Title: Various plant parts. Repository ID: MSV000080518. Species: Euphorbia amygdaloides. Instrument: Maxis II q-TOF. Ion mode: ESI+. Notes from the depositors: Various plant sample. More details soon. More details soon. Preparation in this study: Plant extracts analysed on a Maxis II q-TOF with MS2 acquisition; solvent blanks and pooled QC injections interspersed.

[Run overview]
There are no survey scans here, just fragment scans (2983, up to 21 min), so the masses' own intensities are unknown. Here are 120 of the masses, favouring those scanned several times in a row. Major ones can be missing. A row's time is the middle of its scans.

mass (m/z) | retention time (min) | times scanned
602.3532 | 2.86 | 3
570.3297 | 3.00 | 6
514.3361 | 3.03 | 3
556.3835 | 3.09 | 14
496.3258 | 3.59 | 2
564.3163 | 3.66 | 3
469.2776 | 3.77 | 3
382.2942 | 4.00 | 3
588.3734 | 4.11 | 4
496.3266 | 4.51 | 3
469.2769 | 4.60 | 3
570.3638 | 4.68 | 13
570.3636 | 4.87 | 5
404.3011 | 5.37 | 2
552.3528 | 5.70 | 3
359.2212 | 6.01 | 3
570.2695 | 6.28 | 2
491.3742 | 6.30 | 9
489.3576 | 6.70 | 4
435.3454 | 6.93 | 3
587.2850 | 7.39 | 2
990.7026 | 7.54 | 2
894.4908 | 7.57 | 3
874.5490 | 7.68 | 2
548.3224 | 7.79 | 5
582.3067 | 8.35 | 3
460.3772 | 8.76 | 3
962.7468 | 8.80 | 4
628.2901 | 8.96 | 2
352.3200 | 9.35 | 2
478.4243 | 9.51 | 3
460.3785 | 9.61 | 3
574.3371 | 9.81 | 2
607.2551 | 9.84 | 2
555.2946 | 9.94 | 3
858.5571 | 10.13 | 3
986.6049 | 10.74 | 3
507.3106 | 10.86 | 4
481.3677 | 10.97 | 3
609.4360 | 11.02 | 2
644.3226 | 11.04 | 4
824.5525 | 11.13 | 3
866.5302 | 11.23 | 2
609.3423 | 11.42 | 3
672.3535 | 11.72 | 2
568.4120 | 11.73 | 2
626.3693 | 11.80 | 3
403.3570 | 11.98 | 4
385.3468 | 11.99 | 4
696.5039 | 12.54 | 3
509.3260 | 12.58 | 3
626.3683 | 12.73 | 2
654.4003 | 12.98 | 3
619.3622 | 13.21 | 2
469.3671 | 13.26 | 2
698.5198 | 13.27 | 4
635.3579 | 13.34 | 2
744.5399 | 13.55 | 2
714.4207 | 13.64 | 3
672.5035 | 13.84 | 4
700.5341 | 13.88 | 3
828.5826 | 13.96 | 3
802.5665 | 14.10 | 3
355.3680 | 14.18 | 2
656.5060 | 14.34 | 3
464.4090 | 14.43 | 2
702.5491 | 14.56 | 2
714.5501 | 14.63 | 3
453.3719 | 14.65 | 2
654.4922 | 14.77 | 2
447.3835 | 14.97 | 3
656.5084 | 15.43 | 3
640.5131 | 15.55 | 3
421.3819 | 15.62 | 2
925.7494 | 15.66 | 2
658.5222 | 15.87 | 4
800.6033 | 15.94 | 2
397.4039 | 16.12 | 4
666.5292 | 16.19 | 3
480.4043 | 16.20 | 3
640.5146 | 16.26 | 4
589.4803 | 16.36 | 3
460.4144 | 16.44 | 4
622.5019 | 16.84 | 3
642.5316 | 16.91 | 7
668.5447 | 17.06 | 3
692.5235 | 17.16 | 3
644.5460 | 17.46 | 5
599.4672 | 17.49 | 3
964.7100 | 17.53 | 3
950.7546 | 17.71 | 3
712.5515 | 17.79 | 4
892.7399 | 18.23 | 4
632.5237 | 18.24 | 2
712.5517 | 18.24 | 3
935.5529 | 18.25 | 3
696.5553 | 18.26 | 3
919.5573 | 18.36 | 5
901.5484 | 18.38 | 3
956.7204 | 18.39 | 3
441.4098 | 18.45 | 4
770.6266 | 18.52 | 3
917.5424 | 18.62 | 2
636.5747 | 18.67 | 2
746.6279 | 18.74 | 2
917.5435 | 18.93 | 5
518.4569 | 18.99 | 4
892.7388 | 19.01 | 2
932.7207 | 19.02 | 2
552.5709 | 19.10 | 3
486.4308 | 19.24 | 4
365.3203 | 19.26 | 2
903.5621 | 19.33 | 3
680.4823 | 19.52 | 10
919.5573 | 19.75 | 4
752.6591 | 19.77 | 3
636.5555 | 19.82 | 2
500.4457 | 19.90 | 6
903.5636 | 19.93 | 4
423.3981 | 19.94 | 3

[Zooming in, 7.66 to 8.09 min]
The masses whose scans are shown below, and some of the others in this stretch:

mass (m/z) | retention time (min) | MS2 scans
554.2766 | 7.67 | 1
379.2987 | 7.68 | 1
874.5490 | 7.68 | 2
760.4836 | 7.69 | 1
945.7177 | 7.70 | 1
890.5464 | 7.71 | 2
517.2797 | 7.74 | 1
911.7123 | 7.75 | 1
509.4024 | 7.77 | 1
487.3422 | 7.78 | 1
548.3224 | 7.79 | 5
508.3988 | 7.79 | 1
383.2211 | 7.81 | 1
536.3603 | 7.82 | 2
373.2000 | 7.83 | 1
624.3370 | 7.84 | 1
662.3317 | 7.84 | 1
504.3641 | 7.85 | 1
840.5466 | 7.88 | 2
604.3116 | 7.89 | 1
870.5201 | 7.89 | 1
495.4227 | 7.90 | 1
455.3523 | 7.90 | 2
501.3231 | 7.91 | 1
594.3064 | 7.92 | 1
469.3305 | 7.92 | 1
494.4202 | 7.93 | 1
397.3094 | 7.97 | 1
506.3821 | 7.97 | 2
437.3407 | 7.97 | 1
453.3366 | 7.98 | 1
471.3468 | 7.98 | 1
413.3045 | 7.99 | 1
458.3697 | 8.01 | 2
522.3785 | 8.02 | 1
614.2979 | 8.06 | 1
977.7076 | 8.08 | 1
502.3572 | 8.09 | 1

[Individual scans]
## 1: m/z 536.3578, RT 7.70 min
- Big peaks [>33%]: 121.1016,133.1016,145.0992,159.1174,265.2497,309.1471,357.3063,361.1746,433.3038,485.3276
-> Ion formula probably C30H50NO7+.

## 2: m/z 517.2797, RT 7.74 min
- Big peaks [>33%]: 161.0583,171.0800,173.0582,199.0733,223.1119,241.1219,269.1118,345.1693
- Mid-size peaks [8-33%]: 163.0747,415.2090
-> Ion formula probably C29H41O8+. (p = 0.57).
Peaks: 161.0583 C10H9O2+ | 163.0747 C10H11O2+ | 171.0800 C12H11O+ | 173.0582 C11H9O2+ | 199.0733 C13H11O2+ | 241.1219 C16H17O2+ | 345.1693 C20H25O5+ | 415.2090 C24H31O6+

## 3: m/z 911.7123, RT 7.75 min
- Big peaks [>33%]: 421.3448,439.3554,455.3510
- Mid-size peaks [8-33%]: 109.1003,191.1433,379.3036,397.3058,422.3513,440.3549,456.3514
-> Ion formula probably C60H95O6+. (p = 0.76).
Peaks: 109.1003 C8H13+ | 379.3036 C20H43O6+ | 421.3448 C30H45O+ | 422.3513 C30H46O+• | 439.3554 C30H47O2+ | 455.3510 C30H47O3+

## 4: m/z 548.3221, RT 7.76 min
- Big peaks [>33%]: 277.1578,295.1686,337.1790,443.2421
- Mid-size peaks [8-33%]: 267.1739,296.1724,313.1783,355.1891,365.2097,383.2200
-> Ion formula probably C30H46NO8+. This scan alone may not settle the call. (p = 0.71).
Peaks: 267.1739 C19H23O+ | 277.1578 C20H21O+ | 295.1686 C20H23O2+ | 313.1783 C20H25O3+ | 355.1891 C22H27O4+ | 383.2200 C24H31O4+ | 443.2421 C26H35O6+

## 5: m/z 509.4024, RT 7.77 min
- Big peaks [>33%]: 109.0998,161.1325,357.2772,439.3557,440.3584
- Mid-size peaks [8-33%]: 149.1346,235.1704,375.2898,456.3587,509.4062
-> Ion formula probably C30H54NO5+. What was isolated is the M+1 isotope of that ion.

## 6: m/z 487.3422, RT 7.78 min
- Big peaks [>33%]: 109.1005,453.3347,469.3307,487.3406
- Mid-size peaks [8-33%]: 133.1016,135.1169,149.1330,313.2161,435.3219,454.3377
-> Ion formula C30H47O5+; adduct and structure open.

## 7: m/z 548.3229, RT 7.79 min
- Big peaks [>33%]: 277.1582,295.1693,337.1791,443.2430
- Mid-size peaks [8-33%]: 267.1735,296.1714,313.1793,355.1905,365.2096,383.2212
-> Ion formula probably C30H46NO8+. This scan alone may not settle the call.

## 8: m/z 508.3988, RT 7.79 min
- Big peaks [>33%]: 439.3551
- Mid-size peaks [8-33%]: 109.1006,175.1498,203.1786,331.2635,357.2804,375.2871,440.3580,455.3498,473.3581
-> Ion formula probably C30H54NO5+.

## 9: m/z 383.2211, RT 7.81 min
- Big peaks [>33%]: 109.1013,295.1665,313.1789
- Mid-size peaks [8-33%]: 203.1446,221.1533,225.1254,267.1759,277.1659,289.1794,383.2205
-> Ion formula C24H31O4+; adduct and structure open. (p = 0.94).
Peaks: 109.1013 C8H13+ | 221.1533 C14H21O2+ | 225.1254 C16H17O+ | 289.1794 C18H25O3+ (C6H6O lost) | 295.1665 C20H23O2+ (C4H8O2 lost) | 313.1789 C20H25O3+ (C4H6O lost) | 383.2205 C24H31O4+ precursor

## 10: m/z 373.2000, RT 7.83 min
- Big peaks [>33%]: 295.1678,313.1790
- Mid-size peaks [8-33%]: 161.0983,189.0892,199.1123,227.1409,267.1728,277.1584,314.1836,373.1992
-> Ion formula C22H29O5+; adduct and structure open. (p = 1.00).
Peaks: 189.0892 C12H13O2+ | 227.1409 C16H19O+ | 267.1728 C19H23O+ | 277.1584 C20H21O+ | 295.1678 C20H23O2+ (C2H6O3 lost) | 313.1790 C20H25O3+ (C2H4O2 lost) | 373.1992 C22H29O5+ precursor

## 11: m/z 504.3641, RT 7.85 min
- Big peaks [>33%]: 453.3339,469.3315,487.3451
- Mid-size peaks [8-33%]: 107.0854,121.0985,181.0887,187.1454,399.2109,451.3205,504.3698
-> Low-mass fragments fit 107.0854 C8H11+. No formula scored well. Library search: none.

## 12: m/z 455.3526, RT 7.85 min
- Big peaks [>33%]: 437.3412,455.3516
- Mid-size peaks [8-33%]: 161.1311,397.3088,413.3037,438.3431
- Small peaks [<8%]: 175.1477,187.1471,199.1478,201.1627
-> Ion formula C30H47O3+; adduct and structure open. (p = 1.00).
Peaks: 175.1477 C13H19+ | 187.1471 C14H19+ | 199.1478 C15H19+ | 201.1627 C15H21+ | 397.3088 C27H41O2+ (C3H6O lost) | 413.3037 C27H41O3+ (C3H6 lost) | 455.3516 C30H47O3+ precursor

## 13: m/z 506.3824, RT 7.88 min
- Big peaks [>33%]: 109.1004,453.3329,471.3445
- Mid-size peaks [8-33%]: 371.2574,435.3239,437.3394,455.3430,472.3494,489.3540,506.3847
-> Likely formula C30H48O5 ([M+NH4]+, ion C30H52NO5+). This scan alone may not settle the call. (p = 0.90).
Peaks: 109.1004 C8H13+ | 435.3239 C30H43O2+ | 453.3329 C30H45O3+ (2 H2O + NH3 lost) | 471.3445 C30H47O4+ (H2O + NH3 lost) | 489.3540 C30H49O5+ (NH3 lost) | 506.3847 C30H52NO5+ precursor

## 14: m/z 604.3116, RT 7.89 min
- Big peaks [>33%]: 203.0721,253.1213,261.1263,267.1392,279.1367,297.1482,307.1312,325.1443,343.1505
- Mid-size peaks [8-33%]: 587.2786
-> Ion formula probably C32H46NO10+. (p = 0.57).
Peaks: 203.0721 C15H9N+• | 253.1213 C17H17O2+ | 261.1263 C19H17O+ | 279.1367 C19H19O2+ | 297.1482 C19H21O3+ | 307.1312 C20H19O3+ | 325.1443 C23H19NO+• | 343.1505 C20H23O5+

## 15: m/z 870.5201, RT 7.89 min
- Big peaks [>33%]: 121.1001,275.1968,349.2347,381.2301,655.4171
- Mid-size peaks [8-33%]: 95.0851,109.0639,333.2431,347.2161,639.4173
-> Low-mass fragments fit 95.0851 C7H11+. No formula scored well. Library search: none.

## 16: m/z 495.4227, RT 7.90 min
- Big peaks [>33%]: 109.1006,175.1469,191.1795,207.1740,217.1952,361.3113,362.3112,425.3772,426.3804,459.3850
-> Ion formula C30H56NO4+; adduct and structure open. What was isolated is the M+1 isotope of that ion.

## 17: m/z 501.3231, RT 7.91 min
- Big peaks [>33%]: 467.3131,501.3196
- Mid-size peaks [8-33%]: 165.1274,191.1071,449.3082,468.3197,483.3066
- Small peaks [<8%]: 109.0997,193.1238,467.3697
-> Ion formula probably C30H45O6+. This scan alone may not settle the call.

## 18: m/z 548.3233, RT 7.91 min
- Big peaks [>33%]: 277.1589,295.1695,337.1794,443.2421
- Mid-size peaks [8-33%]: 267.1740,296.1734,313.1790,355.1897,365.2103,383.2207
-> Ion formula probably C30H46NO8+. This scan alone may not settle the call.

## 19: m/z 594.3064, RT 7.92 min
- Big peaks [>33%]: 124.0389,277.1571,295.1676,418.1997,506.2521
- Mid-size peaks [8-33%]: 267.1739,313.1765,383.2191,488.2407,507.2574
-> Low-mass fragments fit 124.0389 C6H6NO2+. Ranked ion formulas (unconfirmed): C29H49NNaO8S+, score 0.20. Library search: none.

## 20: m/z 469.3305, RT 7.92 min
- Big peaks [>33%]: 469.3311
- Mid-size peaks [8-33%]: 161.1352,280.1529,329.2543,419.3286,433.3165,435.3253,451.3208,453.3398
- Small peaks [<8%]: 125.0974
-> Ion formula probably C30H45O4+.

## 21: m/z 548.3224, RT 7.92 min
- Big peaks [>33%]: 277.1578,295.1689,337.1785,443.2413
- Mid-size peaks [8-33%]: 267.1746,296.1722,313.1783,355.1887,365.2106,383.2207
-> Ion formula probably C30H46NO8+. This scan alone may not settle the call. (p = 0.82).
Peaks: 277.1578 C20H21O+ | 295.1689 C20H23O2+ | 313.1783 C20H25O3+ | 355.1887 C22H27O4+ | 383.2207 C24H31O4+ | 443.2413 C26H35O6+

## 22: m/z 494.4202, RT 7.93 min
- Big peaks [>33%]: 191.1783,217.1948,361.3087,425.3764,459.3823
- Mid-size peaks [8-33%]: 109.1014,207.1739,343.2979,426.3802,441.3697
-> Likely formula C30H52O4 ([M+NH4]+, ion C30H56NO4+). (p = 0.99). Class: Prenol lipids.
Peaks: 109.1014 C8H13+ | 191.1783 C14H23+ | 207.1739 C14H23O+ | 217.1948 C16H25+ | 361.3087 C24H41O2+ | 441.3697 C30H49O2+ (2 H2O + NH3 lost) | 459.3823 C30H51O3+ (H2O + NH3 lost)

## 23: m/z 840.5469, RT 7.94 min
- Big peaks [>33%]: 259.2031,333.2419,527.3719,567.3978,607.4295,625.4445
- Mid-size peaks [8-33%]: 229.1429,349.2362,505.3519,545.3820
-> No formula scored well. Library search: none.

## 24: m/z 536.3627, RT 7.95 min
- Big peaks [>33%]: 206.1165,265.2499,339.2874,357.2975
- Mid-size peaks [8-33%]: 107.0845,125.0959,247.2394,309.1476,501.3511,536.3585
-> Low-mass fragments fit 125.0959 C8H13O+, 107.0845 C8H11+. No formula scored well. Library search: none.

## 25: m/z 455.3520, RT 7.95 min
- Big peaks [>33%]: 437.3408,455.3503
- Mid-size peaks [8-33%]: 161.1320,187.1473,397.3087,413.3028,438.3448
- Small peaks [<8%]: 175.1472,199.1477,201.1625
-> Ion formula C30H47O3+; adduct and structure open. (p = 0.98).
Peaks: 175.1472 C13H19+ | 187.1473 C14H19+ | 199.1477 C15H19+ | 201.1625 C15H21+ | 397.3087 C27H41O2+ (C3H6O lost) | 413.3028 C27H41O3+ (C3H6 lost) | 437.3408 C30H45O2+ (H2O lost) | 455.3503 C30H47O3+ precursor

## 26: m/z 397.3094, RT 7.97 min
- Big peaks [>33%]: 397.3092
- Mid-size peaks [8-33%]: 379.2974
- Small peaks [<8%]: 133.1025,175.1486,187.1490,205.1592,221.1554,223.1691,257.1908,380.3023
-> Ion formula probably C27H41O2+. This scan alone may not settle the call.

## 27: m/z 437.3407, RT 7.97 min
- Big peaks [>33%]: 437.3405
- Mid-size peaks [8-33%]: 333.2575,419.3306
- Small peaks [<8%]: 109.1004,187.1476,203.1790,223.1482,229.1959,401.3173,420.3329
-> Ion formula probably C30H45O2+. This scan alone may not settle the call.

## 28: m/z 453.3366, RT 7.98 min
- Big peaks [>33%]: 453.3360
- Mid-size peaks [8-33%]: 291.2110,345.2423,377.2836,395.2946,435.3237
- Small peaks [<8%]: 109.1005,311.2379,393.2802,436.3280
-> Ion formula probably C30H45O3+. (p = 0.57).
Peaks: 109.1005 C8H13+ | 377.2836 C27H37O+ (C3H8O2 lost) | 435.3237 C30H43O2+ (H2O lost) | 453.3360 C30H45O3+ precursor

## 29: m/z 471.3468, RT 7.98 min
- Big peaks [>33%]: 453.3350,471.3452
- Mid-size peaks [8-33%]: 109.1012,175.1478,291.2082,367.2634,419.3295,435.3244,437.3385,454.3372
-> Ion formula C30H47O4+; adduct and structure open. (p = 1.00).
Peaks: 109.1012 C8H13+ | 175.1478 C13H19+ | 435.3244 C30H43O2+ (2 H2O lost) | 453.3350 C30H45O3+ (H2O lost) | 471.3452 C30H47O4+ precursor

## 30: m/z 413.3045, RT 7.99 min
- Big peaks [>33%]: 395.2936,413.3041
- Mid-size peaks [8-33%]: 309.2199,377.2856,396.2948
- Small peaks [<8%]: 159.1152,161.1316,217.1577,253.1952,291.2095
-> Ion formula C27H41O3+; adduct and structure open. (p = 0.98).
Peaks: 159.1152 C12H15+ | 217.1577 C15H21O+ | 309.2199 C22H29O+ | 395.2936 C27H39O2+ (H2O lost) | 413.3041 C27H41O3+ precursor

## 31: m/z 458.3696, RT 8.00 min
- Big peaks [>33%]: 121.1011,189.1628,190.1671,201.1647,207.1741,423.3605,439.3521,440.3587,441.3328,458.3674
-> Ion formula C30H49O3+; adduct and structure open. What was isolated is the M+1 isotope of that ion. (p = 0.96)

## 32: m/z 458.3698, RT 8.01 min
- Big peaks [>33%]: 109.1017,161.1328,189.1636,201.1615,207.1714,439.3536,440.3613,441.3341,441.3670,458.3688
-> Ion formula C30H49O3+; adduct and structure open. What was isolated is the M+1 isotope of that ion.

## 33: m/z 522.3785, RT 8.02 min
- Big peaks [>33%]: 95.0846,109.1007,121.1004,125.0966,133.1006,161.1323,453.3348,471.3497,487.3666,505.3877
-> Ion formula probably C30H52NO6+.

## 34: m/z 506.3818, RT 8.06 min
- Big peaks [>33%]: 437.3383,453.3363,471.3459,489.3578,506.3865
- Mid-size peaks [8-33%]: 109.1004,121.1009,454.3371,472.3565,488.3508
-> Ion formula C30H52NO5+; adduct and structure open. This scan alone may not settle the call.

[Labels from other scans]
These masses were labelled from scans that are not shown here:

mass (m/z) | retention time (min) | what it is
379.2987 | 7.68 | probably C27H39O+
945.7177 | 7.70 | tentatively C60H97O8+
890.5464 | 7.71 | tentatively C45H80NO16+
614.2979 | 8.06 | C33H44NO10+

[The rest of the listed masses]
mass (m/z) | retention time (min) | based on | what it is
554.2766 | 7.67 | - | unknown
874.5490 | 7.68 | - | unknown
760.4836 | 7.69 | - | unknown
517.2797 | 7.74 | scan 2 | tentatively C29H41O8+
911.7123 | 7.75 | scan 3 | tentatively C60H95O6+
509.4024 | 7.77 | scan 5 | perhaps an isotope peak of C30H54NO5+
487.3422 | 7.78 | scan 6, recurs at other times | probably C30H47O5+ (perhaps background, or a peak's tail)
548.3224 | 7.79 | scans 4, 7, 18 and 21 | tentatively C30H46NO8+
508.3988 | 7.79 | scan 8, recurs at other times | tentatively C30H54NO5+ (perhaps background, or a peak's tail)
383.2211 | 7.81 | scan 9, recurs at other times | C24H31O4+ (perhaps background, or a peak's tail)
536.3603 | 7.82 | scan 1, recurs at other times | tentatively C30H50NO7+ (perhaps background, or a peak's tail)
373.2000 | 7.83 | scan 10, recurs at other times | C22H29O5+ (perhaps background, or a peak's tail)
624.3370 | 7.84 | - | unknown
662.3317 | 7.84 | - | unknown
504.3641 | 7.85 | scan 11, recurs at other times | unknown (perhaps background, or a peak's tail)
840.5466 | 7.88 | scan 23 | unknown
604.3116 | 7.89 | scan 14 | tentatively C32H46NO10+
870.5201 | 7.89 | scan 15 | unknown
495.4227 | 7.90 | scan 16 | perhaps an isotope peak of C30H56NO4+
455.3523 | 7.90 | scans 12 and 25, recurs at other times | C30H47O3+ (perhaps background, or a peak's tail)
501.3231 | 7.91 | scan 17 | tentatively C30H45O6+
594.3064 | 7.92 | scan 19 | unknown
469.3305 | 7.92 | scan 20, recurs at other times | tentatively C30H45O4+ (perhaps background, or a peak's tail)
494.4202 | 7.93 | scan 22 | probably C30H52O4 [M+NH4]+
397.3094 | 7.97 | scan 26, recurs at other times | tentatively C27H41O2+ (perhaps background, or a peak's tail)
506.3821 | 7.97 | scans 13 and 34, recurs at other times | probably C30H48O5 [M+NH4]+ (perhaps background, or a peak's tail)
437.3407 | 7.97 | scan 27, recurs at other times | tentatively C30H45O2+ (perhaps background, or a peak's tail)
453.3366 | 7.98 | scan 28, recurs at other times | tentatively C30H45O3+ (perhaps background, or a peak's tail)
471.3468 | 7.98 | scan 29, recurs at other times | C30H47O4+ (perhaps background, or a peak's tail)
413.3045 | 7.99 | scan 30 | C27H41O3+
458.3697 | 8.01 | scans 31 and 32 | perhaps an isotope peak of C30H49O3+
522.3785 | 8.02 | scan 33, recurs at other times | tentatively C30H52NO6+ (perhaps background, or a peak's tail)
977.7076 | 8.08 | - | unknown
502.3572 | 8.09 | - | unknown